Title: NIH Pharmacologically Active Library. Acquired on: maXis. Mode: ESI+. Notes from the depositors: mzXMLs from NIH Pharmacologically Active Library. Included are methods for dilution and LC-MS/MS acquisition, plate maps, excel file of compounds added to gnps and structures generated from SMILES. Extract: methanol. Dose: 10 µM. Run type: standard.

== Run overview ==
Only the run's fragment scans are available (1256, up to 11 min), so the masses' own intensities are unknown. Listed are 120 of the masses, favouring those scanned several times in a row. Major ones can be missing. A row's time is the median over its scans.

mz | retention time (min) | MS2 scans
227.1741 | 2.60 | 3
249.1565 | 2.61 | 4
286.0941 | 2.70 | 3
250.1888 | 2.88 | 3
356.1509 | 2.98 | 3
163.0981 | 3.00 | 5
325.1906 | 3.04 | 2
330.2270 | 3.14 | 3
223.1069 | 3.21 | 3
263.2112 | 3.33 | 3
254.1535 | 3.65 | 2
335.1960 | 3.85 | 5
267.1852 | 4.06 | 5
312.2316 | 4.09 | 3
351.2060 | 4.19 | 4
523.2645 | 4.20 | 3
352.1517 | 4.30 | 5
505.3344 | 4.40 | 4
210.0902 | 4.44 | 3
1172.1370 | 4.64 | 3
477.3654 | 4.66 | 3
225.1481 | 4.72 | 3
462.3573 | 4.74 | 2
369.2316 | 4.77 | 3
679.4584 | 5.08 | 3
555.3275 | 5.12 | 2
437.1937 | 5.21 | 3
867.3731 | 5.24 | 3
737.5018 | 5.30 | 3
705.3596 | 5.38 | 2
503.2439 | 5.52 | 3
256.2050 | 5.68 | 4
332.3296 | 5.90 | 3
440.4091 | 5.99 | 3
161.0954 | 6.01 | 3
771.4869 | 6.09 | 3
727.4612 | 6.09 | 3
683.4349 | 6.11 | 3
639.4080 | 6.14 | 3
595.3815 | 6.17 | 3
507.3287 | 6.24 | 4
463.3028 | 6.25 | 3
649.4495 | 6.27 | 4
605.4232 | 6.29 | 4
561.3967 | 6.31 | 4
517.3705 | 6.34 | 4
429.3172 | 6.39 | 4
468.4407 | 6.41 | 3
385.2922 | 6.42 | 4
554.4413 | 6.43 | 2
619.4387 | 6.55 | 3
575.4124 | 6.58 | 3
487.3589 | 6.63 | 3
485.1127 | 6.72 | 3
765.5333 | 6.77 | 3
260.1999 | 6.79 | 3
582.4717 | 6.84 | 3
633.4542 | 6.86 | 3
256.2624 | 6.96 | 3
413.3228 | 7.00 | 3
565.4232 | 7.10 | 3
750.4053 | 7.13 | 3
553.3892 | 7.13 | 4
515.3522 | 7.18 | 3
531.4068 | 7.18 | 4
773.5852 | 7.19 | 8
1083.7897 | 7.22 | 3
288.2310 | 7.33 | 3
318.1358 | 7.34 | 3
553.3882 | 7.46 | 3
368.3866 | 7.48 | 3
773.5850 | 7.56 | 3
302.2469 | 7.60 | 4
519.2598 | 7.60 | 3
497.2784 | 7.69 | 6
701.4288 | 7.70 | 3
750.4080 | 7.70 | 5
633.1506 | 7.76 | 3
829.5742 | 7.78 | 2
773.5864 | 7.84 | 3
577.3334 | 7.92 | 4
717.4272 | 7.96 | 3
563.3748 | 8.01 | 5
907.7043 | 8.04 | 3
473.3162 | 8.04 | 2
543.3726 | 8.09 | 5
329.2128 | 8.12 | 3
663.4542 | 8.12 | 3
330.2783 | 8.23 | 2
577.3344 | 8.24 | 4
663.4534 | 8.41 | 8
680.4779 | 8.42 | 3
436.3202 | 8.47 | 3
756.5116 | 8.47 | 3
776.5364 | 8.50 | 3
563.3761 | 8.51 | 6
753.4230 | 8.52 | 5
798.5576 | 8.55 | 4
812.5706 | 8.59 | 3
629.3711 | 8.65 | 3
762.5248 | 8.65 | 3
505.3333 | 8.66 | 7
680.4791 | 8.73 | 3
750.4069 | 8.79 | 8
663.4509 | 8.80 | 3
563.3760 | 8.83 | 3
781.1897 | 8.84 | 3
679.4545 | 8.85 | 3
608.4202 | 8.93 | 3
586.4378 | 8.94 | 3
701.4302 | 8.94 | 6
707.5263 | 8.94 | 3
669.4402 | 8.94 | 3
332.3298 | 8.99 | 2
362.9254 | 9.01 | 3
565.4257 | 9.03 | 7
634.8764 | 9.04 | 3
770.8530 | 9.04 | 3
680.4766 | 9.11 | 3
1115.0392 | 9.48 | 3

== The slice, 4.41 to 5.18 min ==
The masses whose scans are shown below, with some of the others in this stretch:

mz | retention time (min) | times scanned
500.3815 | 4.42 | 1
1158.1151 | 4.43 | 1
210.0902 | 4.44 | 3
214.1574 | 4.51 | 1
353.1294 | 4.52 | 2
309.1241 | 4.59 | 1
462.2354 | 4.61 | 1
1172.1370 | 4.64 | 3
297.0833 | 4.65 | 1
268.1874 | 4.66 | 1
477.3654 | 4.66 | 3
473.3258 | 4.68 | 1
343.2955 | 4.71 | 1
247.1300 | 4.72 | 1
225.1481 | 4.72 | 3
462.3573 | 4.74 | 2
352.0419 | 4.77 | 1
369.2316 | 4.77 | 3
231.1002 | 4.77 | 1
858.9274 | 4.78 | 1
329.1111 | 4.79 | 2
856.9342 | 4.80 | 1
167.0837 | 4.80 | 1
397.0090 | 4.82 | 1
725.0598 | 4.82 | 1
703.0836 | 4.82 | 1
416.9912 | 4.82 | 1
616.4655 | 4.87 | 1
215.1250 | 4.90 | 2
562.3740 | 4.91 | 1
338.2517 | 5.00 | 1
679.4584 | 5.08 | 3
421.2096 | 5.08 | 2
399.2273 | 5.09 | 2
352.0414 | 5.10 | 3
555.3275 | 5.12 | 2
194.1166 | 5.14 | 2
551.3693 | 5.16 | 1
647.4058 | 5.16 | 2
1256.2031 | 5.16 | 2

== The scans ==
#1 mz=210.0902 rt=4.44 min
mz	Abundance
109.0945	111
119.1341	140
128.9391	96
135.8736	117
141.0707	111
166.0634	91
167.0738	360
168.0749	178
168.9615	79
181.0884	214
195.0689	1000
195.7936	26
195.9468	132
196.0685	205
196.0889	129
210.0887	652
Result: Ion C14H12NO+, likely [M+H]+ of C14H11NO; structure open. Estimated probability 0.85.
Chance of each structure for C14H11NO [M+H]+:
10-Methyl-9(10H)-acridone, Cn1c2ccccc2c(=O)c2ccccc21 (38%)
1-methyl-3-methylidenecarbazol-4-ol, C=c1cc(C)c2c(c1O)-c1ccccc1N=2 (5%)
1-methoxybenzo[f]isoquinoline, COc1cncc2ccc3ccccc3c12 (3%)
other (54%)
Assigned peaks:
210.0887: precursor
166.0634: C12H8N+ loss of C2H4O
141.0707: C11H9+ loss of C3H3NO

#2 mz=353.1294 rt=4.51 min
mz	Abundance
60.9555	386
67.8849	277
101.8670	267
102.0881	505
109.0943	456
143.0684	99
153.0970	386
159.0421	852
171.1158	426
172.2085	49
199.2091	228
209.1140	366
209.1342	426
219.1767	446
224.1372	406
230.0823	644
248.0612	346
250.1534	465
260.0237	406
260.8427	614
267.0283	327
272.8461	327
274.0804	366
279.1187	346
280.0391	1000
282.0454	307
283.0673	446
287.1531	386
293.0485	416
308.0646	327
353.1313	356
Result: Tentatively triflupromazine, CN(C)CCCN1c2ccccc2Sc2ccc(C(F)(F)F)cc21 (C18H19F3N2S, [M+H]+).

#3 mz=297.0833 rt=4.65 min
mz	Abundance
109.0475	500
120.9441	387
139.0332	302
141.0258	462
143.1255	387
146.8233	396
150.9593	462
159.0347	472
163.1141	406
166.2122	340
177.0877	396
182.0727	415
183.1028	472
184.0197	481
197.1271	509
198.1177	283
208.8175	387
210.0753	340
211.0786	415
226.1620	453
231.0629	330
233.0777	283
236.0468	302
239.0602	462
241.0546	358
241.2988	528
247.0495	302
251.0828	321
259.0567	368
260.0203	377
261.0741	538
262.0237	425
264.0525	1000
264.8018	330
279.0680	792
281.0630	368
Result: Tentatively Flunixin, Cc1c(Nc2ncccc2C(=O)O)cccc1C(F)(F)F (C14H11F3N2O2, [M+H]+). Some main peaks are unassigned, so the spectrum may be mixed.

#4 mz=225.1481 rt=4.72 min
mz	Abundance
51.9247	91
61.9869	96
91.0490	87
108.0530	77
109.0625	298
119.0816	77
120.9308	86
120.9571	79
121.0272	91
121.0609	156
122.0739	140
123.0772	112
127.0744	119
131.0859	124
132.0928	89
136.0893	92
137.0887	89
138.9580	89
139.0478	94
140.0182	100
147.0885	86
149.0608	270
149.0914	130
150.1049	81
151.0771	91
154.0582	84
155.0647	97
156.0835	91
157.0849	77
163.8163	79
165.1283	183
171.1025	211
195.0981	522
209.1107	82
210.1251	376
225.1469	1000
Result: Tentative composition C13H21O3+. A better scan would help confirm this.

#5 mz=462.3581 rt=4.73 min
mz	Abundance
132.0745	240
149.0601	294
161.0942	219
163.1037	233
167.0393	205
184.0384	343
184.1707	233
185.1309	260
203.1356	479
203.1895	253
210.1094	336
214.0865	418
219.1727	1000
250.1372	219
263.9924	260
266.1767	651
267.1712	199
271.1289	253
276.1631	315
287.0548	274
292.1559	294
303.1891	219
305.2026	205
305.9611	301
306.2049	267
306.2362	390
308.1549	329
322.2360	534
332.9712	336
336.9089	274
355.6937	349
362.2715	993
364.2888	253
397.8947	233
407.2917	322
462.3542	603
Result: Tentative composition C28H48NO4+.

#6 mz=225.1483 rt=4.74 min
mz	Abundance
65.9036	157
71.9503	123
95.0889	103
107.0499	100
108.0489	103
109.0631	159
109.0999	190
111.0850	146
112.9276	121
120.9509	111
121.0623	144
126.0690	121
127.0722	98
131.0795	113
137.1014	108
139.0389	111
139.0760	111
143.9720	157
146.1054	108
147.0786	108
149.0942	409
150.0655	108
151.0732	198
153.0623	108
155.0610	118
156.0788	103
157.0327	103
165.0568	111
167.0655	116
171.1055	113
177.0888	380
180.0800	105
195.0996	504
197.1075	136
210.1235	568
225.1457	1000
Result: Tentative composition C13H21O3+. A better scan would help confirm this. Estimated probability 0.77.
Assigned peaks:
225.1457: precursor
195.0996: C11H15O3+ loss of C2H6
177.0888: C11H13O2+
151.0732: C9H11O2+ loss of C4H10O
149.0942: C10H13O+ loss of C3H8O2
147.0786: C10H11O+
139.0760: C8H11O2+ loss of C5H10O
139.0389: C7H7O3+ loss of C6H14
109.0999: C8H13+
109.0631: C7H9O+
107.0499: C7H7O+

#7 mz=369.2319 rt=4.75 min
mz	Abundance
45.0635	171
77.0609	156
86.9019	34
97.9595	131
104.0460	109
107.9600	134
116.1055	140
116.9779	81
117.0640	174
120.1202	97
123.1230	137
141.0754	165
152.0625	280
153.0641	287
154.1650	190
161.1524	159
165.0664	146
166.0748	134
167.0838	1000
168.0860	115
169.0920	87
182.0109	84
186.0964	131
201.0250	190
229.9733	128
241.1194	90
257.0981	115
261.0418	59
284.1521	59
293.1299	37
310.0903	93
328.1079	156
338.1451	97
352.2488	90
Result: Tentatively Cinnarizine, C(=Cc1ccccc1)CN1CCN(C(c2ccccc2)c2ccccc2)CC1 (C26H28N2, [M+H]+). Some main peaks are unassigned, so the spectrum may be mixed.

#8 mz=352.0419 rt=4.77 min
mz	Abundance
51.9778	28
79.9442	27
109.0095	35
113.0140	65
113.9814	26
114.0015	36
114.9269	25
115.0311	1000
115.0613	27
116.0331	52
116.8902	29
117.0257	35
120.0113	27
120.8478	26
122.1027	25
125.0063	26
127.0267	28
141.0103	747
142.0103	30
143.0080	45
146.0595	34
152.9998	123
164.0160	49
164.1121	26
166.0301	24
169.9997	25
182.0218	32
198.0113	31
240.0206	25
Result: [M+H]+ of C14H13N3O4S2, probably Meloxicam, Cc1cnc(NC(=O)C2=C(O)c3ccccc3S(=O)(=O)N2C)s1. Estimated probability 0.90.
Chance of each structure for C14H13N3O4S2 [M+H]+:
Meloxicam, Cc1cnc(NC(=O)C2=C(O)c3ccccc3S(=O)(=O)N2C)s1 (90%)
other (10%)
Assigned peaks:
164.0160: C8H6NOS+
152.9998: C7H5O2S+
143.0080: C4H3N2O4+
141.0103: C5H5N2OS+ (*C(=O)Nc1ncc(C)s1)
115.0311: C4H7N2S+ (*Nc1ncc(C)s1)

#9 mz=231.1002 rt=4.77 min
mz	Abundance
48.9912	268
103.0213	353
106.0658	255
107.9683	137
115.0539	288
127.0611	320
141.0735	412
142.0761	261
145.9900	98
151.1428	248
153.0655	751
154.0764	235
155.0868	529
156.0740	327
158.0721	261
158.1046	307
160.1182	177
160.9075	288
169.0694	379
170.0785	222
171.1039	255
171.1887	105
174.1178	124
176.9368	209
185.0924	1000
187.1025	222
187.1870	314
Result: Ion formula C14H15O3+; adduct and structure open. Some main peaks are unassigned, so the spectrum may be mixed.

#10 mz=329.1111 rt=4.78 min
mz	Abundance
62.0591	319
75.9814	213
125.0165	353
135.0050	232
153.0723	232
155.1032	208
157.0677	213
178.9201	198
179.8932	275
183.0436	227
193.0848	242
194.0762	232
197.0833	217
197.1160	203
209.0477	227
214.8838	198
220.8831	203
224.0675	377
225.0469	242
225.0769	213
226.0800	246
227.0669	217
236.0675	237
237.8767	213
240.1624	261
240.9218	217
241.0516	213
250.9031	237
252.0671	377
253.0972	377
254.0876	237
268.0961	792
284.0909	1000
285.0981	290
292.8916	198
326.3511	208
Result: Tentatively Nifedipine, COC(=O)C1=C(C)NC(C)=C(C(=O)OC)C1c1ccccc1[N+](=O)[O-] (C17H18N2O6, [M+H-H2O]+). Estimated probability 0.57.
Chance of each structure:
Nifedipine, COC(=O)C1=C(C)NC(C)=C(C(=O)OC)C1c1ccccc1[N+](=O)[O-] as [M+H-H2O]+ (57%)
COC(=O)c1c(C)nc(C)c(C(=O)OC)c1-c1ccccc1N=O as [M+H]+ (24%)
other (19%)
Assigned peaks:
284.0909: C16H14NO4+ loss of CH3NO
268.0961: C16H14NO3+ loss of CH3NO2
253.0972: C15H13N2O2+ loss of C2H4O3
252.0671: C15H10NO3+ loss of C2H7NO2
225.0769: C11H13O5+
193.0848: C11H13O3+
183.0436: C12H7O2+
135.0050: C2H3N2O5+
62.0591: C2H8NO+

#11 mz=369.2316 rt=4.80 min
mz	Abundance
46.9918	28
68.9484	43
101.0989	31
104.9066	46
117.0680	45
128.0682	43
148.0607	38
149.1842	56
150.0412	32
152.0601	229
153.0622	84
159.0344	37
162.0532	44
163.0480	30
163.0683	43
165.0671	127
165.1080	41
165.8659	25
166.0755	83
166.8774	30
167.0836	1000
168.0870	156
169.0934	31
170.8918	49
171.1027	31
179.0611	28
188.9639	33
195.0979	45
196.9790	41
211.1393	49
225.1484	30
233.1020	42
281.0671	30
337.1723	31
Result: Tentatively Cinnarizine, C(=Cc1ccccc1)CN1CCN(C(c2ccccc2)c2ccccc2)CC1 (C26H28N2, [M+H]+). Estimated probability 0.61. Class: Benzene and substituted derivatives.
Chance of each structure for C26H28N2 [M+H]+:
Cinnarizine, C(=Cc1ccccc1)CN1CCN(C(c2ccccc2)c2ccccc2)CC1 (61%)
1-(diphenylmethyl)-4-(3-phenylprop-1-enyl)piperazine, C(=CN1CCN(C(c2ccccc2)c2ccccc2)CC1)Cc1ccccc1 (11%)
other (28%)
Assigned peaks:
167.0836: C13H11+
117.0680: C9H9+

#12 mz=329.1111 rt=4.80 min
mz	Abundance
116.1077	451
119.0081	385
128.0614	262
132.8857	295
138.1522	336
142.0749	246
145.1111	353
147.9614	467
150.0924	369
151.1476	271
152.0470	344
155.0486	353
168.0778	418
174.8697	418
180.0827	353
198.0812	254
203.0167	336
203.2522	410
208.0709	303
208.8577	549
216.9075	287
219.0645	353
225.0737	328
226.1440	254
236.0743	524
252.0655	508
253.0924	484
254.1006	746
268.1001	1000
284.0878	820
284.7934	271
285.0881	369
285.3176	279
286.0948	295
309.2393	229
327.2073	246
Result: Tentative composition C17H17N2O5+.

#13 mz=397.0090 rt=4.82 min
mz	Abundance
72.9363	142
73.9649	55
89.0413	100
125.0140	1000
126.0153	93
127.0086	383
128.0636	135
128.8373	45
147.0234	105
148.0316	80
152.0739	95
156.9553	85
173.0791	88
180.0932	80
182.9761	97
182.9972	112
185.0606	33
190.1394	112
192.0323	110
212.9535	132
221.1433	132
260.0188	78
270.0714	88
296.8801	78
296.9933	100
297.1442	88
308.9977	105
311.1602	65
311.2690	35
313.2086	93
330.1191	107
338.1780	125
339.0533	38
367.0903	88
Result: C18H15Cl3N2S, seen as [M+H]+; assigned to Sulconazole, Clc1ccc(CSC(Cn2ccnc2)c2ccc(Cl)cc2Cl)cc1. Estimated probability 1.00.
Chance of each structure for C18H15Cl3N2S [M+H]+:
Sulconazole, Clc1ccc(CSC(Cn2ccnc2)c2ccc(Cl)cc2Cl)cc1 (100%)
other (0%)
Assigned peaks:
192.0323: C8H12Cl2N+
125.0140: C7H6Cl+ chlorobenzyl
89.0413: C4H9S+

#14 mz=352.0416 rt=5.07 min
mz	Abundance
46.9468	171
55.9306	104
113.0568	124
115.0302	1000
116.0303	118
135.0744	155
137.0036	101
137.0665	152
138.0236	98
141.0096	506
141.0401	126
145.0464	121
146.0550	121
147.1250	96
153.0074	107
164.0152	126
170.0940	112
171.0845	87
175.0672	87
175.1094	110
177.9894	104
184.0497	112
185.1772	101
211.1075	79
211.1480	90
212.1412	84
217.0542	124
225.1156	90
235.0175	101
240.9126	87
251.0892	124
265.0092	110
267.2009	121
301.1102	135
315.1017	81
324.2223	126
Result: Tentatively Meloxicam, Cc1cnc(NC(=O)C2=C(O)c3ccccc3S(=O)(=O)N2C)s1 (C14H13N3O4S2, [M+H]+). Estimated probability 0.61.
Chance of each structure for C14H13N3O4S2 [M+H]+:
Meloxicam, Cc1cnc(NC(=O)C2=C(O)c3ccccc3S(=O)(=O)N2C)s1 (81%)
other (19%)
Assigned peaks:
265.0092: C11H9N2O2S2+ loss of C3H5NO2
184.0497: C10H6N3O+
164.0152: C8H6NOS+
146.0550: C4H8N3O3+
141.0096: C5H5N2OS+

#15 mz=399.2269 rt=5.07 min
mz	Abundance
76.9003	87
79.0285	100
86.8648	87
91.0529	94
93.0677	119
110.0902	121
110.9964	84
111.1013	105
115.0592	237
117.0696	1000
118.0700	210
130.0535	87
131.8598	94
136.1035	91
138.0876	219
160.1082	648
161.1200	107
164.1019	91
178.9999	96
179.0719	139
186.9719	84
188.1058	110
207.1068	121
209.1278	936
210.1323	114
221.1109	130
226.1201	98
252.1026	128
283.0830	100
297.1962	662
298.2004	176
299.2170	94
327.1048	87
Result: Ion formula C23H31N2O4+; adduct and structure open. Estimated probability 0.98.
Assigned peaks:
297.1962: C19H25N2O+
252.1026: C16H14NO2+
226.1201: C15H16NO+
209.1278: C11H17N2O2+
188.1058: C12H14NO+
117.0696: C9H9+
91.0529: C7H7+
79.0285: C4H3N2+

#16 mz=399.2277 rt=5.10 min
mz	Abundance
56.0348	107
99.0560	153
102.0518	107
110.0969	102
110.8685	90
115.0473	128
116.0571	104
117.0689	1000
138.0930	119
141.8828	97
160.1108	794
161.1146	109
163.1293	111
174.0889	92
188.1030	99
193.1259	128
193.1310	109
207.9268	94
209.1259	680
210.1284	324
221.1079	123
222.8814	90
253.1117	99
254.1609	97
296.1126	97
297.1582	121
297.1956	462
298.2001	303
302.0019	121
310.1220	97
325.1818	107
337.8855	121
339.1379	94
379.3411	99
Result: Ion formula C23H31N2O4+; adduct and structure open. Estimated probability 0.99.
Assigned peaks:
325.1818: C21H25O3+ loss of C2H6N2O
297.1956: C19H25N2O+
297.1582: C18H21N2O2+
221.1079: C15H13N2+
209.1259: C11H17N2O2+
160.1108: C11H14N+
117.0689: C9H9+
110.0969: C7H12N+
99.0560: C4H7N2O+

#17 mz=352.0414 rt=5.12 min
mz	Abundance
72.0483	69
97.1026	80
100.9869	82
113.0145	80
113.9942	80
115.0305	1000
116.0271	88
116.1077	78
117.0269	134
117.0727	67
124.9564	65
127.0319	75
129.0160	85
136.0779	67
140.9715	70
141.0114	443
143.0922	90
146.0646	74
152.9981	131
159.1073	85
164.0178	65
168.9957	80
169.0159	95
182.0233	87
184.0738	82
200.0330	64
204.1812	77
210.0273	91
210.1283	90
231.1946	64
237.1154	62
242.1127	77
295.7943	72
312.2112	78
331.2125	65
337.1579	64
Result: [M+H]+ of C14H13N3O4S2, probably Meloxicam, Cc1cnc(NC(=O)C2=C(O)c3ccccc3S(=O)(=O)N2C)s1. Estimated probability 0.78.
Chance of each structure for C14H13N3O4S2 [M+H]+:
Meloxicam, Cc1cnc(NC(=O)C2=C(O)c3ccccc3S(=O)(=O)N2C)s1 (78%)
CN1C(C(=O)N=c2sccn2C)=C(O)c2ccccc2S1(=O)=O (in silico) (3%)
other (19%)
Assigned peaks:
200.0330: C11H6NO3+
168.9957: C7H5O3S+
141.0114: C5H5N2OS+ (*C(=O)Nc1ncc(C)s1)
127.0319: C5H7N2S+
116.0271: C3H6N3S+
100.9869: C3HO4+

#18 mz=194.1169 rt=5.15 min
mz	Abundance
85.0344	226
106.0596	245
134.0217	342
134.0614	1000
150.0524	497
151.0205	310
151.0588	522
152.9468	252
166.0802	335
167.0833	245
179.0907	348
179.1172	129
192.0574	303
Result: Tentatively Ethyl 4-(dimethylamino)benzoate, CCOC(=O)c1ccc(N(C)C)cc1 (C11H15NO2, [M+H]+). Some main peaks are unassigned, so the spectrum may be mixed.

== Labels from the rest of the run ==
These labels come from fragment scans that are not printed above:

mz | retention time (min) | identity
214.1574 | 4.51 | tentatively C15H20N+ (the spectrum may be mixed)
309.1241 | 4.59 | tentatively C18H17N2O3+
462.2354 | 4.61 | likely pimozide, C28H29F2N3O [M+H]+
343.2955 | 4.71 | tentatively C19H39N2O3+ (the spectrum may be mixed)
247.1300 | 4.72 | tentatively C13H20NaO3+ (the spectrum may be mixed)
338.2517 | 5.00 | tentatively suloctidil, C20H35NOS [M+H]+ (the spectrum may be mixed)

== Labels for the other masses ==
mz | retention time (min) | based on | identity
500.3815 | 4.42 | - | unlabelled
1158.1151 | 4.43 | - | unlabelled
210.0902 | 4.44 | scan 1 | probably C14H11NO [M+H]+
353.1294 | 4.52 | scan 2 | tentatively triflupromazine, C18H19F3N2S [M+H]+
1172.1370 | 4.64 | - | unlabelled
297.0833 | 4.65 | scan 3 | tentatively Flunixin, C14H11F3N2O2 [M+H]+ (the spectrum may be mixed)
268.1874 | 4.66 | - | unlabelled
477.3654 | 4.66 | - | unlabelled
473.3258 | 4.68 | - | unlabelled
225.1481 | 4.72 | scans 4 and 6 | tentatively C13H21O3+
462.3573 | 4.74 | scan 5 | tentatively C28H48NO4+
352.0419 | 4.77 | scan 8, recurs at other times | likely Meloxicam, C14H13N3O4S2 [M+H]+ (perhaps background, or a peak's tail)
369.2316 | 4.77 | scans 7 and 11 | tentatively Cinnarizine, C26H28N2 [M+H]+ (the spectrum may be mixed)
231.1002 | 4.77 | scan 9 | probably C14H15O3+ (the spectrum may be mixed)
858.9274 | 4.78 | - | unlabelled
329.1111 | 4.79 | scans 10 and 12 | tentatively Nifedipine, C17H18N2O6 [M+H-H2O]+
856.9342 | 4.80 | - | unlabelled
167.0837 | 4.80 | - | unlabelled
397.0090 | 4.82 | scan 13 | Sulconazole, C18H15Cl3N2S [M+H]+
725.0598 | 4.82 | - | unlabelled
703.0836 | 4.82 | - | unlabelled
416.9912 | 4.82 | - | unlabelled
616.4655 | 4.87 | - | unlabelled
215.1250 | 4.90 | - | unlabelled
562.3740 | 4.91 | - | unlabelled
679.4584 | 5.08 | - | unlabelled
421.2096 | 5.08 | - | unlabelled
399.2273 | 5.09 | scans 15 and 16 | C23H31N2O4+
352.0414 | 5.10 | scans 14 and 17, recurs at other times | likely Meloxicam, C14H13N3O4S2 [M+H]+ (perhaps background, or a peak's tail)
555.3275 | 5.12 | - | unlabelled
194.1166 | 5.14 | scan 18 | tentatively Ethyl 4-(dimethylamino)benzoate, C11H15NO2 [M+H]+ (the spectrum may be mixed)
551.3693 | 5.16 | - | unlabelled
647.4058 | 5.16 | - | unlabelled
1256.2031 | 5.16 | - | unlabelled